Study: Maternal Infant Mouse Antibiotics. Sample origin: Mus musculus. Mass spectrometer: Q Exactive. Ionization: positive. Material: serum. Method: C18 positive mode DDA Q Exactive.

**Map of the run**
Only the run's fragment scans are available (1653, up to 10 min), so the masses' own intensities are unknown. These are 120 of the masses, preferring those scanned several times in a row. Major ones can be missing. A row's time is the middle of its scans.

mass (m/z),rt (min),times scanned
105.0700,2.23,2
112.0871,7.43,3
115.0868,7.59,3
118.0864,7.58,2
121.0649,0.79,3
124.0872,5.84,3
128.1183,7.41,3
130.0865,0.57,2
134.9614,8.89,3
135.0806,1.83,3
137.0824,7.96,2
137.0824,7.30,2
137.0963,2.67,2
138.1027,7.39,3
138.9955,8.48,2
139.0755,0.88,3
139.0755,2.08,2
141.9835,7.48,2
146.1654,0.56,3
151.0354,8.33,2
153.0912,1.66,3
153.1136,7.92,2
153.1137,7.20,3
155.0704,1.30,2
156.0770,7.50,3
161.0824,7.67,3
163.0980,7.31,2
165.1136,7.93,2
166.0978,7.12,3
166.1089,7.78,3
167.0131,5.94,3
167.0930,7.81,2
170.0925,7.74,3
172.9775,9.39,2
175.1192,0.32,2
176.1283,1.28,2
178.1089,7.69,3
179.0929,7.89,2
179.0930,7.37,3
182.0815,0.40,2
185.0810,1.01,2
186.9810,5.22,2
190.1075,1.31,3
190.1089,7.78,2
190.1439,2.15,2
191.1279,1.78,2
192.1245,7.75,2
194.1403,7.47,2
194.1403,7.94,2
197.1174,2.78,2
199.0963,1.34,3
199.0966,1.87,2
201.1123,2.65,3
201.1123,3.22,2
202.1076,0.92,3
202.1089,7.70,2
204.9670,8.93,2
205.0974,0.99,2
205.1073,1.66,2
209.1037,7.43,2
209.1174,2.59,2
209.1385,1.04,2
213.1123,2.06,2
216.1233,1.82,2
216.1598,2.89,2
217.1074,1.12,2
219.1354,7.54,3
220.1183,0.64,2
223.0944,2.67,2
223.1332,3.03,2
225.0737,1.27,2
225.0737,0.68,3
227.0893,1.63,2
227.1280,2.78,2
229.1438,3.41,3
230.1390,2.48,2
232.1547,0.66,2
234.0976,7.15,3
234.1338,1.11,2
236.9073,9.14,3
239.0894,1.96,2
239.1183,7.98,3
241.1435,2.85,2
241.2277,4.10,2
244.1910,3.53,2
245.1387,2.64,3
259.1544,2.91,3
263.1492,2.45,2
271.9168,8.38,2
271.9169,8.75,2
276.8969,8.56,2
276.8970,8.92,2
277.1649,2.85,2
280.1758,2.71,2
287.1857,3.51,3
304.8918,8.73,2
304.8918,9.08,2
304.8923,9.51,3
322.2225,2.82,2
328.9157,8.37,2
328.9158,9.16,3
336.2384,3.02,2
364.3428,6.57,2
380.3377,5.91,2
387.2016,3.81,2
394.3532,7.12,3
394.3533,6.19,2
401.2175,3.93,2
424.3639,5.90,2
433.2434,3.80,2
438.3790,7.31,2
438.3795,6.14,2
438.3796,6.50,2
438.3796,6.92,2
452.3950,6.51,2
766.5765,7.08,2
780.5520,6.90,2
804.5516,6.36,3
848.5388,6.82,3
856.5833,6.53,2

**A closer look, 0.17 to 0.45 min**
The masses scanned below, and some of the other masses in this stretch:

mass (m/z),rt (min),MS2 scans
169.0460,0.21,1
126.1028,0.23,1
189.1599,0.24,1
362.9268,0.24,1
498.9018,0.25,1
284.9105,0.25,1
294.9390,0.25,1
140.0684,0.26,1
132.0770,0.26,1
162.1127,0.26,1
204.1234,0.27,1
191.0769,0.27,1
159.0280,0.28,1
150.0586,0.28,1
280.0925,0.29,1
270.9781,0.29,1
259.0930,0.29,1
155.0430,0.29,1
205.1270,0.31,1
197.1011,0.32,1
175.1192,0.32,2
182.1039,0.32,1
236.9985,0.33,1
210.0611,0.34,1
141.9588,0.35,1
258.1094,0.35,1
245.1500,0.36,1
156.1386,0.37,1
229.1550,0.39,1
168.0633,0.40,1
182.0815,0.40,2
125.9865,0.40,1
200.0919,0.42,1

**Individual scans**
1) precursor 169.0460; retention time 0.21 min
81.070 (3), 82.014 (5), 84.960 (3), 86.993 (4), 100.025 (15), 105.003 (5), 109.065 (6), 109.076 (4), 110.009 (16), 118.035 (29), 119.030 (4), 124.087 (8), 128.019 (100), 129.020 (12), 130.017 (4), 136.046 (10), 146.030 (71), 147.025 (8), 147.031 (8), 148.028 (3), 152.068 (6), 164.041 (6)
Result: Reads as magnesium adduct ion (MgC5H9N2O3+). A better scan would help confirm this. Confidence 0.91.

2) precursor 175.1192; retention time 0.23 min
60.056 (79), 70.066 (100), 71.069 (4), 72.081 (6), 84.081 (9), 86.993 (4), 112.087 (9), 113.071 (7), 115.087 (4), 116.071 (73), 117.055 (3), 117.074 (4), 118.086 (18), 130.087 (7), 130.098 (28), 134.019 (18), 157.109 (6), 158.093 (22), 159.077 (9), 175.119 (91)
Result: Neutral formula C6H14N4O2 ([M+H]+); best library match Arginine, SMILES N=C(N)NCCCC(N)C(=O)O. No standard was run, so an isomer is possible.
Assigned peaks:
70.066 C4H8N+
72.081 C4H10N+
112.087 C5H10N3+
113.071 C5H9N2O+
115.087 C5H11N2O+
116.071 C5H10NO2+ (piece *CCCC(N)C(=O)O)
130.098 C5H12N3O+
157.109 C6H13N4O+
158.093 C6H12N3O2+
175.119 C6H15N4O2+ (precursor)

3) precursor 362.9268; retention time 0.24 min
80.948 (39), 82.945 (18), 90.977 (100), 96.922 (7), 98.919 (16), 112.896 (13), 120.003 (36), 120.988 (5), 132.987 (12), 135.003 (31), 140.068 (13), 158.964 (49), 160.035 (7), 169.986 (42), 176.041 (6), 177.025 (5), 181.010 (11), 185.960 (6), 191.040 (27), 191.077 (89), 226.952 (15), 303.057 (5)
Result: Likely salt cluster ion. Confidence 0.80.

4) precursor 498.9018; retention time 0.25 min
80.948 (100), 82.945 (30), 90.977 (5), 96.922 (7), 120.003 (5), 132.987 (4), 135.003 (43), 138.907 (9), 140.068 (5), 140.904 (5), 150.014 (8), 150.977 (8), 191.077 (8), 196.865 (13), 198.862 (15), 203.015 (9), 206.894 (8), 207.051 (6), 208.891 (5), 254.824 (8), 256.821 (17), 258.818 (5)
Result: Likely salt cluster ion. Confidence 0.80.

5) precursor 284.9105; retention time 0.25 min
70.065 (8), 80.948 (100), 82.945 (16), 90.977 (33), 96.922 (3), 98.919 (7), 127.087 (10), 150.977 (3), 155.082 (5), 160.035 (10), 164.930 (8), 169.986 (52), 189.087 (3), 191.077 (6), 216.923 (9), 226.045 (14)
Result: By mass alone: 70.065 C4H8N+. Formula: undetermined. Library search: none.

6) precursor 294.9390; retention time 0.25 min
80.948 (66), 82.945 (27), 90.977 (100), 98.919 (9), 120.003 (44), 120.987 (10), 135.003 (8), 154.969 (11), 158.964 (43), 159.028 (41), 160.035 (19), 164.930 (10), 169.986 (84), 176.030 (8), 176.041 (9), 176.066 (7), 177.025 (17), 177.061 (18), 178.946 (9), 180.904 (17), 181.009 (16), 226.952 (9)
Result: Likely salt cluster ion. Confidence 0.97.

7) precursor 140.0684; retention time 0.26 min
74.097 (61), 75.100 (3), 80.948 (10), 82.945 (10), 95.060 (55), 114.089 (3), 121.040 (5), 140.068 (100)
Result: Best ion formula, uncertain: C5H11NNaO2+. May be an in-source fragment. Some main peaks are unassigned, so the spectrum may be mixed.

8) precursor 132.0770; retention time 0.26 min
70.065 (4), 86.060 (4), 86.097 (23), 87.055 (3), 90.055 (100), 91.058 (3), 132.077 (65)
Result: Likely Creatine, CN(CC(=O)O)C(=N)N (C4H9N3O2, [M+H]+). Confidence 0.89.
Assigned peaks:
90.055 C3H8NO2+
132.077 C4H10N3O2+ (precursor)
Ranked candidates for C4H9N3O2 [M+H]+:
Creatine, CN(CC(=O)O)C(=N)N: 89%
not listed: 11%

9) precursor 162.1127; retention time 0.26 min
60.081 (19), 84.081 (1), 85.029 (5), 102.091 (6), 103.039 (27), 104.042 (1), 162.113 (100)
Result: Composition C7H16NO3+; not identified further. Confidence 1.00.
Assigned peaks:
60.081 C3H10N+
84.081 C5H10N+
85.029 C4H5O2+
102.091 C5H12NO+
103.039 C4H7O3+
162.113 C7H16NO3+ (precursor)

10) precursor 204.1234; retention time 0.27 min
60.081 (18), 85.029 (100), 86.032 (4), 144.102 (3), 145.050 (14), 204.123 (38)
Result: Level 2: Acetylcarnitine | C9H18NO4 | [M]+ | CC(=O)OC(CC(=O)O)C[N+](C)(C)C.
Assigned peaks:
60.081 C3H10N+ protonated trimethylamine
85.029 C4H5O2+ acylcarnitine marker
144.102 C7H14NO2+
145.050 C6H9O4+ (piece *CC(CC(=O)O)OC(C)=O)
204.123 C9H18NO4+ (precursor)

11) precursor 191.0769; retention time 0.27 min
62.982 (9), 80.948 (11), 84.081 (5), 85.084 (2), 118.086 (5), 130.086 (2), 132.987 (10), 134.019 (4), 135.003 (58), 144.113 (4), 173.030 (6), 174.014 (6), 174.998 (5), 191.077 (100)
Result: Formula: undetermined. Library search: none.

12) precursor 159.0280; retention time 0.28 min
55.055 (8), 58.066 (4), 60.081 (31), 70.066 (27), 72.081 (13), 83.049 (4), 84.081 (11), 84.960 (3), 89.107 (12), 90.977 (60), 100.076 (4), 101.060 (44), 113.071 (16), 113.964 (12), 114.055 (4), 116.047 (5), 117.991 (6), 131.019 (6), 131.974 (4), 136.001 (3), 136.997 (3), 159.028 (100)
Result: Likely inorganic or metal-containing ion. A better scan would help confirm this. Confidence 0.78.

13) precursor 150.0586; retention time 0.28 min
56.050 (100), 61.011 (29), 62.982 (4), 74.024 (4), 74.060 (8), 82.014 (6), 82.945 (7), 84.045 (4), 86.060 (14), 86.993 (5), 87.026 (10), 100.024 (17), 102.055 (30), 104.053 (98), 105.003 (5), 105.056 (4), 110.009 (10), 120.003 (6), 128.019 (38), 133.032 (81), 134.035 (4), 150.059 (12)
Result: Level 3: C5H11NO2S | [M+H]+ | Methionine or isomer | OC(=O)C(N)CCSC.
Assigned peaks:
56.050 C3H6N+
61.011 C2H5S+
74.024 C2H4NO2+
74.060 C3H8NO+
84.045 C4H6NO+
87.026 C4H7S+
102.055 C4H8NO2+
104.053 C4H10NS+
133.032 C5H9O2S+
150.059 C5H12NO2S+ (precursor)

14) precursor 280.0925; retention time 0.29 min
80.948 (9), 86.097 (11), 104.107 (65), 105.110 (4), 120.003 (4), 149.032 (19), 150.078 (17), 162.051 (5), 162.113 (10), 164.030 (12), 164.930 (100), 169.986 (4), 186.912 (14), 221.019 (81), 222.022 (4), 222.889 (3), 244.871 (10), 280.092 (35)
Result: Composition C8H20NNaO6P+; not identified further.

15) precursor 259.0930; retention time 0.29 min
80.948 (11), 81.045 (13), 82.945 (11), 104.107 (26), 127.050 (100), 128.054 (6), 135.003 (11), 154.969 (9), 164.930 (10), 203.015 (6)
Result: Likely formula C10H14N2O6 ([M+H]+, ion C10H15N2O6+). A better scan would help confirm this. Confidence 0.71.
Assigned peaks:
81.045 C4H5N2+
127.050 C5H7N2O2+
135.003 C2H3N2O5+

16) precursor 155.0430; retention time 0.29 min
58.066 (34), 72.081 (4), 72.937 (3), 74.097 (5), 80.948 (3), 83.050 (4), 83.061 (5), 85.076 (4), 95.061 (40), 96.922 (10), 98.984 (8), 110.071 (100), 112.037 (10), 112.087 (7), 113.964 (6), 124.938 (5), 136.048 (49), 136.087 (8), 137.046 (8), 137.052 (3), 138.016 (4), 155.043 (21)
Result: Best ion formula, uncertain: C4H8N2NaO3+. The call may need more than this one scan. Some main peaks are unassigned, so the spectrum may be mixed.

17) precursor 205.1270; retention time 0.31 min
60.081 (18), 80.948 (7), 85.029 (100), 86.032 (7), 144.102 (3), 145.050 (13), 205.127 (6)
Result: Composition C9H18NO4+; not identified further. Confidence 0.97. Likely class: Carboxylic acids and derivatives. What was isolated is the M+1 isotope of that ion.

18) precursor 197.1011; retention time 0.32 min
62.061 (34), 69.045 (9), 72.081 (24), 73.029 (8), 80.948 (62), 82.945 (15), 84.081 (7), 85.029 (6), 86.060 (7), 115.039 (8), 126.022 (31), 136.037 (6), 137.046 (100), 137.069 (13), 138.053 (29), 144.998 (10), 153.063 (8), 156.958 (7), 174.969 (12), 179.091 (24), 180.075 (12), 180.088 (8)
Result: Appears at about the same time as scan 2, and the two masses fit one molecule, C6H14N4O2, as [M+H]+ there and [M+Na]+ here. That would make the ion C6H14N4NaO2+.

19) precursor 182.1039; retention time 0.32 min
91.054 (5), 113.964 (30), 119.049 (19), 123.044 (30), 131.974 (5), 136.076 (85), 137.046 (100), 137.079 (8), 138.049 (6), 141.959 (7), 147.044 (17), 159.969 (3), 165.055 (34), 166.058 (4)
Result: Losses from the precursor: C2H7N to 137.046. By mass alone: 137.046 C5H5N4O+, 136.076 C8H10NO+, 123.044 C7H7O2+. Often a marker: 136.076 (tyrosine immonium); isomers are possible. Formula: undetermined. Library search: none.

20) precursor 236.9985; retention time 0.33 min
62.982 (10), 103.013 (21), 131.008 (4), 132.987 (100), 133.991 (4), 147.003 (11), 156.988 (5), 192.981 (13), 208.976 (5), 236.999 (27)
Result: Likely inorganic or metal-containing ion. A better scan would help confirm this. Confidence 0.78.

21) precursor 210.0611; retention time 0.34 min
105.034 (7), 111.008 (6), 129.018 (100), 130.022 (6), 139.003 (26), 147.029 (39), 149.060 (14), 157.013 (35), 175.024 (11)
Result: Level 2: Citric acid | C6H8O7 | [M+NH4]+ | O=C(O)CC(O)(CC(=O)O)C(=O)O.
Assigned peaks:
111.008 C5H3O3+
129.018 C5H5O4+
147.029 C5H7O5+
157.013 C6H5O5+
175.024 C6H7O6+

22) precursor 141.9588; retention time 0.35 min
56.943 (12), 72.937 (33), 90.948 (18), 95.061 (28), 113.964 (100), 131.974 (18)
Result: Likely inorganic or metal-containing ion. Confidence 0.80.

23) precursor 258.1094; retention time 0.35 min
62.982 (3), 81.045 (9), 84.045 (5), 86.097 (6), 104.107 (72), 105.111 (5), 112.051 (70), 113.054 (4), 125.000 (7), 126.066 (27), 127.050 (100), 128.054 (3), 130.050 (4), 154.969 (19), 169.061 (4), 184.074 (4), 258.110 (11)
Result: Losses from the precursor: C5H8O4 to 126.066, C6H10O4 to 112.051. By mass alone: 127.050 C5H7N2O2+, 126.066 C5H8N3O+, 112.051 C4H6N3O+, 104.107 C5H14NO+, 86.097 C5H12N+, 84.045 C4H6NO+, 81.045 C4H5N2+. Often a marker: 104.107 (choline); isomers are possible. Candidate ion formulas, none certain: C10H16N3O5+ 0.30. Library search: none.

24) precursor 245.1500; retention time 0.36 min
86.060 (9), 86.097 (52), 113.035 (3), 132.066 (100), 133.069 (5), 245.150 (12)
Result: Likely CC(C)CC(N)C(=O)N1CC(O)CC1C(=O)O or a close isomer (C11H20N2O4, [M+H]+). Confidence 0.70.
Assigned peaks:
86.060 C4H8NO+
86.097 C5H12N+
132.066 C5H10NO3+
245.150 C11H21N2O4+ (precursor)

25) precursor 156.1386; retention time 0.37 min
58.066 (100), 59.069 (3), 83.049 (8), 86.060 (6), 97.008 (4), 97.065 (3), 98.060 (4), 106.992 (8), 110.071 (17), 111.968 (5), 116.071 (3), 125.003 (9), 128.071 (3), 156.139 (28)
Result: Likely formula C9H17NO ([M+H]+, ion C9H18NO+). Confidence 0.72.
Assigned peaks:
58.066 C3H8N+
83.049 C5H7O+
86.060 C4H8NO+
156.139 C9H18NO+ (precursor)
Ranked candidates for C9H17NO [M+H]+:
Triacetonamine, CC1(C)CC(=O)CC(C)(C)N1: 47%
not listed: 53%

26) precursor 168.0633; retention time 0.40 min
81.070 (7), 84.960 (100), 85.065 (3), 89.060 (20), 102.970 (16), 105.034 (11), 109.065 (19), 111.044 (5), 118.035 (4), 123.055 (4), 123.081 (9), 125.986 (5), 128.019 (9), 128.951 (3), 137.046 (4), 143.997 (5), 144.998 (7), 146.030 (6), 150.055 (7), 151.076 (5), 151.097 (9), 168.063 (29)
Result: Composition C6H11NNaO3+; not identified further. This ion alone may not settle the call. Some main peaks are unassigned, so the spectrum may be mixed.

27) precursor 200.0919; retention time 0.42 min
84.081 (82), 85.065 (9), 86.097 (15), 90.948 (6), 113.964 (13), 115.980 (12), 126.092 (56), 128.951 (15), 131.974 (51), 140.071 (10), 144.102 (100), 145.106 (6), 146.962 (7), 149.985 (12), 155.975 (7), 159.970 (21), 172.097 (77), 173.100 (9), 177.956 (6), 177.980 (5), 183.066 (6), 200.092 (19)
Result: Composition C9H14NO4+; not identified further. Confidence 0.99.
Assigned peaks:
84.081 C5H10N+
85.065 C5H9O+
86.097 C5H12N+
126.092 C7H12NO+
140.071 C7H10NO2+
144.102 C7H14NO2+
172.097 C8H14NO3+
183.066 C9H11O4+
200.092 C9H14NO4+ (precursor)
Ranked candidates for C9H13NO4 [M+H]+:
1-(2-oxopropanoyl)piperidine-2-carboxylic acid, CC(=O)C(=O)N1CCCCC1C(=O)O: 16%
not listed: 84%

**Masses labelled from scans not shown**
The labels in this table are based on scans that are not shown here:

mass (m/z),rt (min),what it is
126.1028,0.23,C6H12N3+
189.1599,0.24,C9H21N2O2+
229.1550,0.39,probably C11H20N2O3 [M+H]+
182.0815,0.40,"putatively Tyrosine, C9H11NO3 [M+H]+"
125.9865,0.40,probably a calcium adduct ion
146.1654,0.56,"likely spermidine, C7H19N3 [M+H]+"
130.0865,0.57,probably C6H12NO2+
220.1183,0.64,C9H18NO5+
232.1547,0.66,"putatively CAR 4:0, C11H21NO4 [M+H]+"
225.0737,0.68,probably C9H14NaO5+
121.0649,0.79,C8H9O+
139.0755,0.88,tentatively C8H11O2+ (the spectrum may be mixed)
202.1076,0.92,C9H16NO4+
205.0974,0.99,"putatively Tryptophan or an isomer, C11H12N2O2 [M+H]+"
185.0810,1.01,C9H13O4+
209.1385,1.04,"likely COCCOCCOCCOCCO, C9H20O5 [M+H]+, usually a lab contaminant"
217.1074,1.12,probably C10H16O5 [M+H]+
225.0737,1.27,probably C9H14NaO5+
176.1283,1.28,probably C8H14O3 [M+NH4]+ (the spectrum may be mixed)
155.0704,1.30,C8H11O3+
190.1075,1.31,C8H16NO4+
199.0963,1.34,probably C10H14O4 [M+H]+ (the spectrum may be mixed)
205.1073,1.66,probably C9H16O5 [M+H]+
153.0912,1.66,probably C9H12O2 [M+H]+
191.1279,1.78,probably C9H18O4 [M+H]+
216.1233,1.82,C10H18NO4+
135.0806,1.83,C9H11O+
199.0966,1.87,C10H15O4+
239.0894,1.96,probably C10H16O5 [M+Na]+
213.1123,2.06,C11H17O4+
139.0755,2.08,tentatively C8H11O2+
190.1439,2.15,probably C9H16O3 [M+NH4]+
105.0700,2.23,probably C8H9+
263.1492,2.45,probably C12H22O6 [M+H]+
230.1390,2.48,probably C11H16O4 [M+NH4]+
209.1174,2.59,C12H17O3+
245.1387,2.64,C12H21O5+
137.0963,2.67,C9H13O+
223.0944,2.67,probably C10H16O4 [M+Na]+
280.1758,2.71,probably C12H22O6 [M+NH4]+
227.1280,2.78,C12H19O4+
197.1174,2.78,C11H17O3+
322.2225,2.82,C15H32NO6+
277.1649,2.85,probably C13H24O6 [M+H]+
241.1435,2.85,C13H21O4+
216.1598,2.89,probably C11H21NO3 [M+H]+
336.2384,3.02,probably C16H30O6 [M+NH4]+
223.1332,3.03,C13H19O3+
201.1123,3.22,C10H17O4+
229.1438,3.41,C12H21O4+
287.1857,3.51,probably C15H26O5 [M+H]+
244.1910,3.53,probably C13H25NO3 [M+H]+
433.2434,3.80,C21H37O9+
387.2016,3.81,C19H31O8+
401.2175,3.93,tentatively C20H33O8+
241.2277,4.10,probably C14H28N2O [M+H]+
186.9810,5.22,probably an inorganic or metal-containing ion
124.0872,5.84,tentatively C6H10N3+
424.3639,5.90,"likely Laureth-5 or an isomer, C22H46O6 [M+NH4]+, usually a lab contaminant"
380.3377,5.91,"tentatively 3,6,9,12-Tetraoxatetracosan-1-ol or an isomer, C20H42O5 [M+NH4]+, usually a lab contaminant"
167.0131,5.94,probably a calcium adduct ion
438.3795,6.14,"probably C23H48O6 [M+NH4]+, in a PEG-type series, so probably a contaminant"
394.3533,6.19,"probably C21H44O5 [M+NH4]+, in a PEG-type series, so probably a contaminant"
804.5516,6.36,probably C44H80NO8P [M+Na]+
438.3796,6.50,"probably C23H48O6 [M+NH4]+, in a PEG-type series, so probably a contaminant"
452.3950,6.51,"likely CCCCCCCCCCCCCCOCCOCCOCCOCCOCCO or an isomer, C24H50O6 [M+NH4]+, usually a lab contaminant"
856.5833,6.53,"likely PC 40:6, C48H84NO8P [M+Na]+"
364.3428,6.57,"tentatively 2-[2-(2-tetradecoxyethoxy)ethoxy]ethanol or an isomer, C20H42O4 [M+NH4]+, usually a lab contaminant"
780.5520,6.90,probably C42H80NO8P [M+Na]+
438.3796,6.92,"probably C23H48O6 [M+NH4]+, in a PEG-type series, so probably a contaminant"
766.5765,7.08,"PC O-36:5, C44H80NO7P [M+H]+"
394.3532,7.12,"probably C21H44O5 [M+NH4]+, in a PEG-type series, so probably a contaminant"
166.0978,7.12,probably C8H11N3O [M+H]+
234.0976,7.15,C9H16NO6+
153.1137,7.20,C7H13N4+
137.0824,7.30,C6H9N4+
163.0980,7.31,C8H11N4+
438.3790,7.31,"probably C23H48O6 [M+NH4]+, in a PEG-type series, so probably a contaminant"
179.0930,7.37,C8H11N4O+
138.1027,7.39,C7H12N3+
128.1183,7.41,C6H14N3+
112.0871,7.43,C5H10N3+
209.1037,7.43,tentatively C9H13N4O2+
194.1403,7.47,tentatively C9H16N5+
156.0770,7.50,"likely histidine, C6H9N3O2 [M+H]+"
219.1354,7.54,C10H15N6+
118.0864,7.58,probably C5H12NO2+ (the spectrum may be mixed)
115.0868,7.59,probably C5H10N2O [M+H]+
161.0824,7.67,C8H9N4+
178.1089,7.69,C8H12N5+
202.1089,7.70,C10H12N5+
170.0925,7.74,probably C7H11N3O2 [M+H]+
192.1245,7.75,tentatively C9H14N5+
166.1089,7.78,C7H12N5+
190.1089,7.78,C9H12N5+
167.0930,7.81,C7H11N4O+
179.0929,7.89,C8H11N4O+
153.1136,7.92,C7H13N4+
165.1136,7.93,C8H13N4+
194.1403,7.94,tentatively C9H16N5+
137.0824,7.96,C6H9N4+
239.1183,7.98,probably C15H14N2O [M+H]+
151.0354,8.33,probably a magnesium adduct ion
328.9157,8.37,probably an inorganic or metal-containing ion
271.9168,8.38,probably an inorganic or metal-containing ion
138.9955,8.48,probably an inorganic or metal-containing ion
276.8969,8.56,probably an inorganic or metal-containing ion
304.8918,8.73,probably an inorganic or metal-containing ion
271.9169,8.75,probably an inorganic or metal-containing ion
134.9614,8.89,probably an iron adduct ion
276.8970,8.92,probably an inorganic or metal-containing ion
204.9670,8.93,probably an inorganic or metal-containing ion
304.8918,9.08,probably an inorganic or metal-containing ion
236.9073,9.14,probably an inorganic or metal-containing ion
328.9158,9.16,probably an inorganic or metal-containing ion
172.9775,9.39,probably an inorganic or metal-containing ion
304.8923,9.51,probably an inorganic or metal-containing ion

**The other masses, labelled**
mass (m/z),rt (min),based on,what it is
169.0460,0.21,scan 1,probably a magnesium adduct ion
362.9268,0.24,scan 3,probably a salt cluster ion
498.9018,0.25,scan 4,probably a salt cluster ion
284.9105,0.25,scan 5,unassigned
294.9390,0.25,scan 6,probably a salt cluster ion
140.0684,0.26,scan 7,tentatively C5H11NNaO2+ (the spectrum may be mixed)
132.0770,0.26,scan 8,"likely Creatine, C4H9N3O2 [M+H]+"
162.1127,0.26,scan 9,C7H16NO3+
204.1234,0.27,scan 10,"putatively Acetylcarnitine, C9H18NO4 [M]+"
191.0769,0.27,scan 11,unassigned
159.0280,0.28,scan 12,probably an inorganic or metal-containing ion
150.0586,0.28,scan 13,"tentatively Methionine or an isomer, C5H11NO2S [M+H]+"
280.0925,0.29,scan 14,probably C8H20NNaO6P+
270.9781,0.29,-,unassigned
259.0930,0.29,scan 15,probably C10H14N2O6 [M+H]+
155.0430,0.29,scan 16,tentatively C4H8N2NaO3+ (the spectrum may be mixed)
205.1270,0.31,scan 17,perhaps an isotope peak of C9H18NO4+
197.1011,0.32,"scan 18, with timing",probably [M+Na]+ of the molecule that gives 175.1192 (putatively Arginine)
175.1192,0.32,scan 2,"putatively Arginine, C6H14N4O2 [M+H]+"
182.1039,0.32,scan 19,unassigned
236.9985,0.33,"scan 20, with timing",probably [M+2Na-H]+ of the molecule that gives 210.0611 (putatively Citric acid)
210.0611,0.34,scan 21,"putatively Citric acid, C6H8O7 [M+NH4]+"
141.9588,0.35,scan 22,probably an inorganic or metal-containing ion
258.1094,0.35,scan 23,unassigned
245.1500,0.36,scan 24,"likely CC(C)CC(N)C(=O)N1CC(O)CC1C(=O)O or an isomer, C11H20N2O4 [M+H]+"
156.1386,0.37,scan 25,probably C9H17NO [M+H]+
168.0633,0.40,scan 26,probably C6H11NNaO3+ (the spectrum may be mixed)
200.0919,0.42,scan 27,C9H14NO4+
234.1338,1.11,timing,probably [M+NH4]+ of the molecule that gives 217.1074 (C10H16O5)
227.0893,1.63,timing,probably [M+Na]+ of the molecule that gives 205.1073 (C9H16O5)
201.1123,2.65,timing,probably [M+H]+ of the molecule that gives 223.0944 (C10H16O4)
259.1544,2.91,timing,probably [M+H-H2O]+ of the molecule that gives 277.1649 (C13H24O6)
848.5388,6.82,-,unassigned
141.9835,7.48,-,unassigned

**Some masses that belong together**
- At 0.32 min, 2 masses probably come from one molecule, putatively Arginine (C6H14N4O2): 175.1192 [M+H]+ and 197.1011 [M+Na]+.
- At 0.34 min, 2 masses probably come from one molecule, putatively Citric acid (C6H8O7): 210.0611 [M+NH4]+ and 236.9985 [M+2Na-H]+.
- At 1.12 min, 2 masses probably come from one molecule, C10H16O5: 217.1074 [M+H]+ and 234.1338 [M+NH4]+.
- At 1.66 min, 2 masses probably come from one molecule, C9H16O5: 205.1073 [M+H]+ and 227.0893 [M+Na]+.
- At 2.67 min, 2 masses probably come from one molecule, C10H16O4: 223.0944 [M+Na]+ and 201.1123 [M+H]+.
- At 2.85 min, 2 masses probably come from one molecule, C13H24O6: 277.1649 [M+H]+ and 259.1544 [M+H-H2O]+.